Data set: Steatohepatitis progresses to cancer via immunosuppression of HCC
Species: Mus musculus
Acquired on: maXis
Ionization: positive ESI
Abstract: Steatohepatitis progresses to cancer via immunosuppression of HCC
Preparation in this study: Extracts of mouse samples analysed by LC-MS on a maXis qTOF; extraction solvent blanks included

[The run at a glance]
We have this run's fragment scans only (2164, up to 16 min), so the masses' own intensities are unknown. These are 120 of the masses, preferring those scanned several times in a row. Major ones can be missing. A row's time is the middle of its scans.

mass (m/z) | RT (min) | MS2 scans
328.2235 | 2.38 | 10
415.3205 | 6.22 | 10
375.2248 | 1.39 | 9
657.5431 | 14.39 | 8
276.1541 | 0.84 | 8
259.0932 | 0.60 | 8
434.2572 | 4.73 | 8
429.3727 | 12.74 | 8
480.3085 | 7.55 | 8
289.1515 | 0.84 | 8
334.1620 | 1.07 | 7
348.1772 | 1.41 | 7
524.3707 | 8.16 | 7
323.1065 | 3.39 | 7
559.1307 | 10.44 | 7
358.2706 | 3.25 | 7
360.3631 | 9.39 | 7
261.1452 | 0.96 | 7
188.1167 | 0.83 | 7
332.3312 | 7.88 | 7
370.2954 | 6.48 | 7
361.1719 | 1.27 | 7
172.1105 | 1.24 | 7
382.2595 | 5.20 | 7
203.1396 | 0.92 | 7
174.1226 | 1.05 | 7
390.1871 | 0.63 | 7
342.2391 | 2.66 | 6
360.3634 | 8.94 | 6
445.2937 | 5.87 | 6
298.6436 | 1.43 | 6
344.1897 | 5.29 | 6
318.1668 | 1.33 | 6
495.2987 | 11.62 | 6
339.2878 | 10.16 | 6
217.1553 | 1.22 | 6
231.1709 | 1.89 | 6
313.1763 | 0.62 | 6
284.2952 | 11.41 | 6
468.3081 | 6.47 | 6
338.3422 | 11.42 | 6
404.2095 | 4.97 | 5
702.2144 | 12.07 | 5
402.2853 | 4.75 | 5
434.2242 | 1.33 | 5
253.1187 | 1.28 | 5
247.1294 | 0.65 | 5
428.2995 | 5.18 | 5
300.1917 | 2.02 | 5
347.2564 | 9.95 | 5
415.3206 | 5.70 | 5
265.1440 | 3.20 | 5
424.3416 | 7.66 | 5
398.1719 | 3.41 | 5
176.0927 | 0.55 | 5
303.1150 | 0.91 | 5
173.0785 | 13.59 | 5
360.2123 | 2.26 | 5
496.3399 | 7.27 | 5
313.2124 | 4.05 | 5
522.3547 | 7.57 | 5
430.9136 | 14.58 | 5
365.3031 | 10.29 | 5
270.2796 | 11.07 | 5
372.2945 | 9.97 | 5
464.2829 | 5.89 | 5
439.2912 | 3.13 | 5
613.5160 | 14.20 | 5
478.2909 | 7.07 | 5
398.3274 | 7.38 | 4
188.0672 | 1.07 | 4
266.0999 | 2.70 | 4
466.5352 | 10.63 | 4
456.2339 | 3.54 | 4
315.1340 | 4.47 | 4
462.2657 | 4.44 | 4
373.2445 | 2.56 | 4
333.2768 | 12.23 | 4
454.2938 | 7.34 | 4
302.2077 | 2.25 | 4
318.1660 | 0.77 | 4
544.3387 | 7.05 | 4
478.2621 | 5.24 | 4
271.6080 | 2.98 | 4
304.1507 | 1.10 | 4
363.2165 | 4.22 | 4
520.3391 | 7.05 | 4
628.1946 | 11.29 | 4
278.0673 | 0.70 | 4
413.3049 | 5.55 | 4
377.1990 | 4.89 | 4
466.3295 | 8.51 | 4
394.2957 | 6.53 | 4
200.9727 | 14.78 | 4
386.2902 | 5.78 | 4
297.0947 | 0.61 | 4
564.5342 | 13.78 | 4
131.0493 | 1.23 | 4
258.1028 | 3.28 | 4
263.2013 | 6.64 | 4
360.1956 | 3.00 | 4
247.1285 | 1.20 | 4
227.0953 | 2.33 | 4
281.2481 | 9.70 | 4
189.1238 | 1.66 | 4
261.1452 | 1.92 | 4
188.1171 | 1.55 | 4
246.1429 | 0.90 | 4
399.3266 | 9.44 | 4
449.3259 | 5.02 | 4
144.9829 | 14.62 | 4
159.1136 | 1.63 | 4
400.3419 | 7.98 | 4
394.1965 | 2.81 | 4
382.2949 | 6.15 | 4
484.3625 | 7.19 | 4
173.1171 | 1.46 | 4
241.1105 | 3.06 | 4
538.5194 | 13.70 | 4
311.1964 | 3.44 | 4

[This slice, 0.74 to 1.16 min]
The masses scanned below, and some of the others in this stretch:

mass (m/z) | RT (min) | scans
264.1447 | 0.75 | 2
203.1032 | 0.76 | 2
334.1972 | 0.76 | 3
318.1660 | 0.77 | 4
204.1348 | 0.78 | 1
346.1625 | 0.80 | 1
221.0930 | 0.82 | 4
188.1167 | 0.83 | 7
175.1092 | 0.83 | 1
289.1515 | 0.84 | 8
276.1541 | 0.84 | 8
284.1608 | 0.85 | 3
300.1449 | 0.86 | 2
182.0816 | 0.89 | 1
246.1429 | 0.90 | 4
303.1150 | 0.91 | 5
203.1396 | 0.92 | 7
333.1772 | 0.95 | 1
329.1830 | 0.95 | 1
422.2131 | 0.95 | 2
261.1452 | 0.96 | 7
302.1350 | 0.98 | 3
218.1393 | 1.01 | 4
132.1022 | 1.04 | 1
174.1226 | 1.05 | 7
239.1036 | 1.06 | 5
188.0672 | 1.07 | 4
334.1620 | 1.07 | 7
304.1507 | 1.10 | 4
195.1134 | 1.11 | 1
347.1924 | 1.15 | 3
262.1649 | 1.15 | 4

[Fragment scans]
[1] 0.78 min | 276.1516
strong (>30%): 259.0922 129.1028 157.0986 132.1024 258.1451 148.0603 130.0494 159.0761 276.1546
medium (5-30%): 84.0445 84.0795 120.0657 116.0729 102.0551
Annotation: Low-mass fragments fit 120.0657 C4H10NO3+, 84.0795 C5H10N+.

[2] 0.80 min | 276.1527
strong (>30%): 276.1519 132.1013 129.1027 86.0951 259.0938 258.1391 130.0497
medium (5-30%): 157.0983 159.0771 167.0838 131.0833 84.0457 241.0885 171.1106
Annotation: Ranked ion formulas (unconfirmed): C11H22N3O5+, score 0.11. Low-mass fragments fit 86.0951 C5H12N+.

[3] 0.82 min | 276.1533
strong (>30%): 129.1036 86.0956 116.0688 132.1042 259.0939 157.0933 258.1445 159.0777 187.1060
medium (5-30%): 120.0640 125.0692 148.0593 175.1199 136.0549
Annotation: Losses from the precursor: H2O to 258.1445. Low-mass fragments fit 120.0640 C4H10NO3+, 86.0956 C5H12N+.

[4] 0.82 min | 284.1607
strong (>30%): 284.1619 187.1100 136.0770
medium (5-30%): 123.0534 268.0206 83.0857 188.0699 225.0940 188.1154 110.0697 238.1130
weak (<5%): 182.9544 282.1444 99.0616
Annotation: Ranked ion formulas (unconfirmed): C13H22N3O4+, score 0.16. Low-mass fragments fit 83.0857 C6H11+.

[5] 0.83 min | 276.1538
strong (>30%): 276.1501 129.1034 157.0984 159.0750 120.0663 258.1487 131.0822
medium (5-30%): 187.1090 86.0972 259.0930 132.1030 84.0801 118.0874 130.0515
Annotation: Ranked ion formulas (unconfirmed): C11H22N3O5+, score 0.09. Low-mass fragments fit 118.0874 C5H12NO2+, 86.0972 C5H12N+, 84.0801 C5H10N+.

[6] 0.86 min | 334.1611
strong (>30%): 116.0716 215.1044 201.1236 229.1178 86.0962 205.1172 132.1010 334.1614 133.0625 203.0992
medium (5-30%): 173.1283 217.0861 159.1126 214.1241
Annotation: Tentative composition C13H24N3O7+.
Peaks:
m/z 334.1614 precursor
m/z 229.1178 C10H17N2O4+
m/z 215.1044 C9H15N2O4+
m/z 205.1172 C8H17N2O4+
m/z 201.1236 C9H17N2O3+
m/z 173.1283 C8H17N2O2+
m/z 159.1126 C7H15N2O2+
m/z 133.0625 C4H9N2O3+
m/z 132.1010 C6H14NO2+
m/z 116.0716 C5H10NO2+
m/z 86.0962 C5H12N+

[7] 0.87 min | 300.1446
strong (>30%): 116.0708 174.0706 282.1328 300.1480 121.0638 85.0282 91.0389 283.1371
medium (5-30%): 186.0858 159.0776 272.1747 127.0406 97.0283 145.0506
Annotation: Losses from the precursor: H2O to 282.1328. Low-mass fragments fit 116.0708 C5H10NO2+, 91.0389 C3H7O3+.

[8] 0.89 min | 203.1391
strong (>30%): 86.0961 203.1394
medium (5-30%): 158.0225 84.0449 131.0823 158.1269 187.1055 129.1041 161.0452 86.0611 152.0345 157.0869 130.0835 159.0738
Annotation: C9H19N2O3+; most likely C9H18N2O3 as [M+H]+. No structure assigned.
Peaks:
m/z 203.1394 precursor
m/z 157.0869 C8H13O3+
m/z 131.0823 C5H11N2O2+
m/z 129.1041 C6H13N2O+
m/z 86.0961 C5H12N+
m/z 86.0611 C4H8NO+
m/z 84.0449 C4H6NO+
Candidates for C9H18N2O3 [M+H]+, with the chance of each:
Leu-ala, CC(C)CC(N)C(=O)NC(C)C(=O)O 13%
Ala-Ile, CCC(C)C(NC(=O)C(C)N)C(=O)O 6%
not listed 81%

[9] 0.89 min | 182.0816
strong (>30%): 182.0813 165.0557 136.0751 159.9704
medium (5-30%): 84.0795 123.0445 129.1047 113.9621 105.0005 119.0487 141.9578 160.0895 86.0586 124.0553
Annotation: C9H12NO3+; most likely C9H11NO3 as [M+H]+. No structure assigned.
Peaks:
m/z 182.0813 precursor
m/z 165.0557 C9H9O3+
m/z 136.0751 C8H10NO+
m/z 123.0445 C7H7O2+
m/z 119.0487 C8H7O+
m/z 86.0586 C4H8NO+
m/z 84.0795 C5H10N+
Candidates for C9H11NO3 [M+H]+, with the chance of each:
Tyrosine, NC(Cc1ccc(O)cc1)C(=O)O 34%
2-[(2-hydroxyphenyl)methylamino]acetic acid, O=C(O)CNCc1ccccc1O 3%
not listed 63%

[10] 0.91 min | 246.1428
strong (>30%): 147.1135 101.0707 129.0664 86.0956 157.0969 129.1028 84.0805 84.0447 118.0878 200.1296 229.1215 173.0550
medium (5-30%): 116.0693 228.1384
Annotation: Low-mass fragments fit 118.0878 C5H12NO2+, 116.0693 C5H10NO2+, 101.0707 C4H9N2O+, 86.0956 C5H12N+, 84.0805 C5H10N+.

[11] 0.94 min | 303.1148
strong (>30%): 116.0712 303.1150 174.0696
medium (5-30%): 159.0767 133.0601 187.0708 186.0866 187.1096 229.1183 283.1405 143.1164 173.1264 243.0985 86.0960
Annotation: Low-mass fragments fit 116.0712 C5H10NO2+, 86.0960 C5H12N+.

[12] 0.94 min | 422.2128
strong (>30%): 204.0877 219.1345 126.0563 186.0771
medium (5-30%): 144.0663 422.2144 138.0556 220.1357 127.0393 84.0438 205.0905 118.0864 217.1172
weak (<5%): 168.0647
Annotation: C17H32N3O9+; most likely C17H31N3O9 as [M+H]+. No structure assigned.
Peaks:
m/z 422.2144 precursor
m/z 219.1345 C9H19N2O4+
m/z 217.1172 C9H17N2O4+
m/z 204.0877 C8H14NO5+
m/z 186.0771 C8H12NO4+
m/z 168.0647 C8H10NO3+
m/z 144.0663 C6H10NO3+
m/z 138.0556 C7H8NO2+
m/z 127.0393 C6H7O3+
m/z 126.0563 C6H8NO2+
m/z 118.0864 C5H12NO2+
m/z 84.0438 C4H6NO+
Candidates for C17H31N3O9 [M+H]+, with the chance of each:
CC(=O)NC1C(OC(C)C(N)C(=O)NC(C(=O)O)C(C)C)OC(CO)C(O)C1O (in silico) 17%
not listed 83%

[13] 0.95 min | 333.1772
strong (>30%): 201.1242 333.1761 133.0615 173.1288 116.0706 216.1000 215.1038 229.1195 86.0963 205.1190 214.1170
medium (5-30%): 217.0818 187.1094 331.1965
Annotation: Tentative composition C13H25N4O6+.
Peaks:
m/z 333.1761 precursor
m/z 229.1195 C10H17N2O4+
m/z 217.0818 C8H13N2O5+
m/z 215.1038 C9H15N2O4+
m/z 214.1170 C9H16N3O3+
m/z 205.1190 C8H17N2O4+
m/z 201.1242 C9H17N2O3+
m/z 187.1094 C8H15N2O3+
m/z 173.1288 C8H17N2O2+
m/z 133.0615 C4H9N2O3+
m/z 116.0706 C5H10NO2+
m/z 86.0963 C5H12N+
Candidates for C13H24N4O6 [M+H]+, with the chance of each:
Ser-Leu-Asn, CC(C)CC(NC(=O)C(N)CO)C(=O)NC(CC(N)=O)C(=O)O 14%
Thr-Val-Asn, CC(C)C(NC(=O)C(N)C(C)O)C(=O)NC(CC(N)=O)C(=O)O 11%
Val-Thr-Asn, CC(C)C(N)C(=O)NC(C(=O)NC(CC(N)=O)C(=O)O)C(C)O 6%
Ser-Ile-Asn, CCC(C)C(NC(=O)C(N)CO)C(=O)NC(CC(N)=O)C(=O)O 5%
not listed 64%

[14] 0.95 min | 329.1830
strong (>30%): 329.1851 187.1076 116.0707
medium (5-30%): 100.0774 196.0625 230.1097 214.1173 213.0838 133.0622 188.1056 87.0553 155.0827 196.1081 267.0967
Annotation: Low-mass fragments fit 116.0707 C5H10NO2+, 100.0774 C5H10NO+, 87.0553 C3H7N2O+.

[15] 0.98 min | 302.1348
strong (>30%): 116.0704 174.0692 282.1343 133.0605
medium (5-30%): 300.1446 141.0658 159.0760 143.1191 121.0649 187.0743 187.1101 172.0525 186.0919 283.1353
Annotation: C12H20N3O6+; most likely C12H19N3O6 as [M+H]+. No structure assigned. This scan alone may not settle the call.
Peaks:
m/z 159.0760 C6H11N2O3+
m/z 143.1191 C7H15N2O+
m/z 141.0658 C6H9N2O2+
m/z 133.0605 C4H9N2O3+
m/z 121.0649 C8H9O+
m/z 116.0704 C5H10NO2+

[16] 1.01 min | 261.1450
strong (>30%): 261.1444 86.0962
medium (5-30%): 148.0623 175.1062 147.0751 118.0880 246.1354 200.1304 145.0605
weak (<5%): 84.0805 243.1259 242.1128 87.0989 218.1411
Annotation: C11H21N2O5+; most likely C11H20N2O5 as [M+H]+. No structure assigned.
Peaks:
m/z 261.1444 precursor
m/z 218.1411 C10H20NO4+
m/z 200.1304 C10H18NO3+
m/z 175.1062 C7H15N2O3+
m/z 148.0623 C5H10NO4+
m/z 147.0751 C5H11N2O3+
m/z 145.0605 C5H9N2O3+
m/z 118.0880 C5H12NO2+
m/z 86.0962 C5H12N+
m/z 84.0805 C5H10N+
Candidates for C11H20N2O5 [M+H]+, with the chance of each:
Leu-Glu, CC(C)CC(N)C(=O)NC(CCC(=O)O)C(=O)O 7%
Isoleucylglutamate, CCC(C)C(N)C(=O)NC(CCC(=O)O)C(=O)O 3%
not listed 90%

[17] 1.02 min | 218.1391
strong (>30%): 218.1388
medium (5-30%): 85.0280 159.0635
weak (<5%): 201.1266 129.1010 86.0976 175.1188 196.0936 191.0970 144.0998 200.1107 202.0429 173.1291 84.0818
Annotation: Ion formula C10H20NO4+; adduct and structure open.
Peaks:
m/z 218.1388 precursor
m/z 86.0976 C5H12N+
m/z 85.0280 C4H5O2+
m/z 84.0818 C5H10N+

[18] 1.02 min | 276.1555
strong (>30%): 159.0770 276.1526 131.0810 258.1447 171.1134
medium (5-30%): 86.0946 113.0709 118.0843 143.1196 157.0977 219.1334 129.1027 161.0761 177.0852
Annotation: C11H22N3O5+; most likely C11H21N3O5 as [M+H]+. No structure assigned.
Peaks:
m/z 276.1526 precursor
m/z 258.1447 C11H20N3O4+
m/z 219.1334 C9H19N2O4+
m/z 171.1134 C8H15N2O2+
m/z 159.0770 C6H11N2O3+
m/z 157.0977 C7H13N2O2+
m/z 143.1196 C7H15N2O+
m/z 131.0810 C5H11N2O2+
m/z 129.1027 C6H13N2O+
m/z 113.0709 C5H9N2O+
Candidates for C11H21N3O5 [M+H]+, with the chance of each:
Gly-Ile-Ser, CCC(C)C(NC(=O)CN)C(=O)NC(CO)C(=O)O 4%
Ser-Ala-Val, CC(NC(=O)C(N)CO)C(=O)NC(C(=O)O)C(C)C 3%
Thr-Gly-Val, CC(C)C(NC(=O)CNC(=O)C(N)C(C)O)C(=O)O 3%
not listed 90%

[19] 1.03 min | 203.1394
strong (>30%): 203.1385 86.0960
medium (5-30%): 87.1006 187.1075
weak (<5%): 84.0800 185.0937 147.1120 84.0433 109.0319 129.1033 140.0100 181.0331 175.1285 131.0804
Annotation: C9H19N2O3+; most likely C9H18N2O3 as [M+H]+. No structure assigned.
Peaks:
m/z 203.1385 precursor
m/z 187.1075 C8H15N2O3+
m/z 86.0960 C5H12N+
m/z 84.0800 C5H10N+

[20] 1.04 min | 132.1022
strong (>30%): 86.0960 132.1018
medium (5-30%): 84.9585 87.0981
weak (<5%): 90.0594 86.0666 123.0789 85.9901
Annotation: Tentatively Leucine, CC(C)CC(N)C(=O)O or a related isomer (C6H13NO2, [M+H]+).
Peaks:
m/z 132.1018 precursor
m/z 86.0960 C5H12N+

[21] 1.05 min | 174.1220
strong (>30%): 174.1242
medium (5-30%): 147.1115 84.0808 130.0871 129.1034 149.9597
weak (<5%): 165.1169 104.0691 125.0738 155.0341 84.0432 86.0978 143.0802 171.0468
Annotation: Ranked ion formulas (unconfirmed): C7H16N3O2+, score 0.15. Losses from the precursor: HCN to 147.1115, CH5N to 143.0802. Low-mass fragments fit 147.1115 C6H15N2O2+, 104.0691 C4H10NO2+, 84.0808 C5H10N+.

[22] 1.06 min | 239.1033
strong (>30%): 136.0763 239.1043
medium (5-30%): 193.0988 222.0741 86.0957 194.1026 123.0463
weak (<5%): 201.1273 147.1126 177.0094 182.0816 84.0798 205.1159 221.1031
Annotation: C11H15N2O4+; most likely C11H14N2O4 as [M+H]+. No structure assigned. Class: Carboxylic acids and derivatives.
Peaks:
m/z 239.1043 precursor
m/z 193.0988 C10H13N2O2+
m/z 182.0816 C9H12NO3+
m/z 136.0763 C8H10NO+
m/z 86.0957 C5H12N+
m/z 84.0798 C5H10N+
Candidates for C11H14N2O4 [M+H]+, with the chance of each:
NC(Cc1ccccc1O)C(=O)NCC(=O)O (in silico) 8%
Gly-Tyr, NCC(=O)NC(Cc1ccc(O)cc1)C(=O)O 3%
not listed 89%

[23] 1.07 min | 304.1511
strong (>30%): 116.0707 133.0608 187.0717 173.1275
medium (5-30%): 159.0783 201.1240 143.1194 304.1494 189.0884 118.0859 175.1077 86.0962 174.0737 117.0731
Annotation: C12H22N3O6+; most likely C12H21N3O6 as [M+H]+. No structure assigned.
Peaks:
m/z 304.1494 precursor
m/z 201.1240 C9H17N2O3+
m/z 189.0884 C7H13N2O4+
m/z 187.0717 C7H11N2O4+
m/z 175.1077 C7H15N2O3+
m/z 173.1275 C8H17N2O2+
m/z 159.0783 C6H11N2O3+
m/z 143.1194 C7H15N2O+
m/z 133.0608 C4H9N2O3+
m/z 118.0859 C5H12NO2+
m/z 116.0707 C5H10NO2+
m/z 86.0962 C5H12N+

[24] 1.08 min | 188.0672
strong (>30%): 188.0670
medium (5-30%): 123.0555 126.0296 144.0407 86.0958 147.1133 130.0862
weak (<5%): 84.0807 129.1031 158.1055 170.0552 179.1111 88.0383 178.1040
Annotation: Ion formula C6H10N3O4+; adduct and structure open.

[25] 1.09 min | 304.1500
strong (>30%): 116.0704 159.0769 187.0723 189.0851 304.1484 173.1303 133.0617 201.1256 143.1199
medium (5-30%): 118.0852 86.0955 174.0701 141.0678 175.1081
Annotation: C12H22N3O6+; most likely C12H21N3O6 as [M+H]+. No structure assigned.
Peaks:
m/z 304.1484 precursor
m/z 201.1256 C9H17N2O3+
m/z 187.0723 C7H11N2O4+
m/z 175.1081 C7H15N2O3+
m/z 173.1303 C8H17N2O2+
m/z 159.0769 C6H11N2O3+
m/z 141.0678 C6H9N2O2+
m/z 133.0617 C4H9N2O3+
m/z 118.0852 C5H12NO2+
m/z 116.0704 C5H10NO2+
m/z 86.0955 C5H12N+

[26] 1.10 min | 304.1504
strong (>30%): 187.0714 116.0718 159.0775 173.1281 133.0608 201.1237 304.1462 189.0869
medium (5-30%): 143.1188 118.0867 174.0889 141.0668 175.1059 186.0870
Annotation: C12H22N3O6+; most likely C12H21N3O6 as [M+H]+. No structure assigned.
Peaks:
m/z 201.1237 C9H17N2O3+
m/z 189.0869 C7H13N2O4+
m/z 187.0714 C7H11N2O4+
m/z 186.0870 C7H12N3O3+
m/z 173.1281 C8H17N2O2+
m/z 159.0775 C6H11N2O3+
m/z 143.1188 C7H15N2O+
m/z 141.0668 C6H9N2O2+
m/z 133.0608 C4H9N2O3+
m/z 118.0867 C5H12NO2+
m/z 116.0718 C5H10NO2+

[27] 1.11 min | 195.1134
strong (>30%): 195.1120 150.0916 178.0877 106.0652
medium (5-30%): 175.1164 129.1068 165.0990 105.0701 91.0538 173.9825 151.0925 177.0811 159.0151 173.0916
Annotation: C10H15N2O2+; most likely C10H14N2O2 as [M+H]+. No structure assigned.
Peaks:
m/z 195.1120 precursor
m/z 178.0877 C10H12NO2+
m/z 150.0916 C9H12NO+
m/z 106.0652 C7H8N+
m/z 105.0701 C8H9+
m/z 91.0538 C7H7+

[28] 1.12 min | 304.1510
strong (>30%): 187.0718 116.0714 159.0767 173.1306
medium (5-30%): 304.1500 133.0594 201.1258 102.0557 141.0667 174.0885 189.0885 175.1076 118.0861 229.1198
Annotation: C12H22N3O6+; most likely C12H21N3O6 as [M+H]+. No structure assigned.
Peaks:
m/z 304.1500 precursor
m/z 229.1198 C10H17N2O4+
m/z 201.1258 C9H17N2O3+
m/z 189.0885 C7H13N2O4+
m/z 187.0718 C7H11N2O4+
m/z 175.1076 C7H15N2O3+
m/z 174.0885 C6H12N3O3+
m/z 173.1306 C8H17N2O2+
m/z 159.0767 C6H11N2O3+
m/z 141.0667 C6H9N2O2+
m/z 133.0594 C4H9N2O3+
m/z 118.0861 C5H12NO2+
m/z 116.0714 C5H10NO2+
m/z 102.0557 C4H8NO2+

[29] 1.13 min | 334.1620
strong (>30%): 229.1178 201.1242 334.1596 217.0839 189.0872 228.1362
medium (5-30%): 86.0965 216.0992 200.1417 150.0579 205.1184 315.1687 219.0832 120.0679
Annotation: C13H24N3O7+; most likely C13H23N3O7 as [M+H]+. No structure assigned.
Peaks:
m/z 334.1596 precursor
m/z 229.1178 C10H17N2O4+
m/z 217.0839 C8H13N2O5+
m/z 216.0992 C8H14N3O4+
m/z 205.1184 C8H17N2O4+
m/z 201.1242 C9H17N2O3+
m/z 189.0872 C7H13N2O4+
m/z 86.0965 C5H12N+

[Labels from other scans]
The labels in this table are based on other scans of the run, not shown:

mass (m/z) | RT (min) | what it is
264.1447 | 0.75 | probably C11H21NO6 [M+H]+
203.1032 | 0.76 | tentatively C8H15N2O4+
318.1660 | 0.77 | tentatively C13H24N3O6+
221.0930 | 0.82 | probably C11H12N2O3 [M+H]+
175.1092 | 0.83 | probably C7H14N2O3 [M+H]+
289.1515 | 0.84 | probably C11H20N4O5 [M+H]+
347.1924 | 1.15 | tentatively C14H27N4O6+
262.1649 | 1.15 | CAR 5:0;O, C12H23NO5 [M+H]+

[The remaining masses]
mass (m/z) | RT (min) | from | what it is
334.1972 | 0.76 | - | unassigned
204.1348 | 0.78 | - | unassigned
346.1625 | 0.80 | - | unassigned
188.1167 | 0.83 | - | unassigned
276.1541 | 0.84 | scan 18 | probably C11H21N3O5 [M+H]+
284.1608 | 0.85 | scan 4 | unassigned
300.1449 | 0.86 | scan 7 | unassigned
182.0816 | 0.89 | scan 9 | probably C9H11NO3 [M+H]+
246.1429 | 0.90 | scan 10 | unassigned
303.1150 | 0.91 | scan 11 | unassigned
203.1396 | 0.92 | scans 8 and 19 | probably C9H18N2O3 [M+H]+
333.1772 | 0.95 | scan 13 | tentatively C13H25N4O6+
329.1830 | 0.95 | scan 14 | unassigned
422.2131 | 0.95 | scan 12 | probably C17H31N3O9 [M+H]+
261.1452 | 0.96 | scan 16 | probably C11H20N2O5 [M+H]+
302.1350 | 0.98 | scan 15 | probably C12H19N3O6 [M+H]+
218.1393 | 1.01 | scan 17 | C10H20NO4+
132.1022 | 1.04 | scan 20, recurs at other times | tentatively Leucine or an isomer, C6H13NO2 [M+H]+ (perhaps background, or a peak's tail)
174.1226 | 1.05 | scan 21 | unassigned
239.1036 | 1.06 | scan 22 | probably C11H14N2O4 [M+H]+
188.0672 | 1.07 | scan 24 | probably C6H10N3O4+
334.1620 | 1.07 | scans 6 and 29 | probably C13H23N3O7 [M+H]+
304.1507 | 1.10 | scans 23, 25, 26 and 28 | probably C12H21N3O6 [M+H]+
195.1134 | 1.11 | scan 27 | probably C10H14N2O2 [M+H]+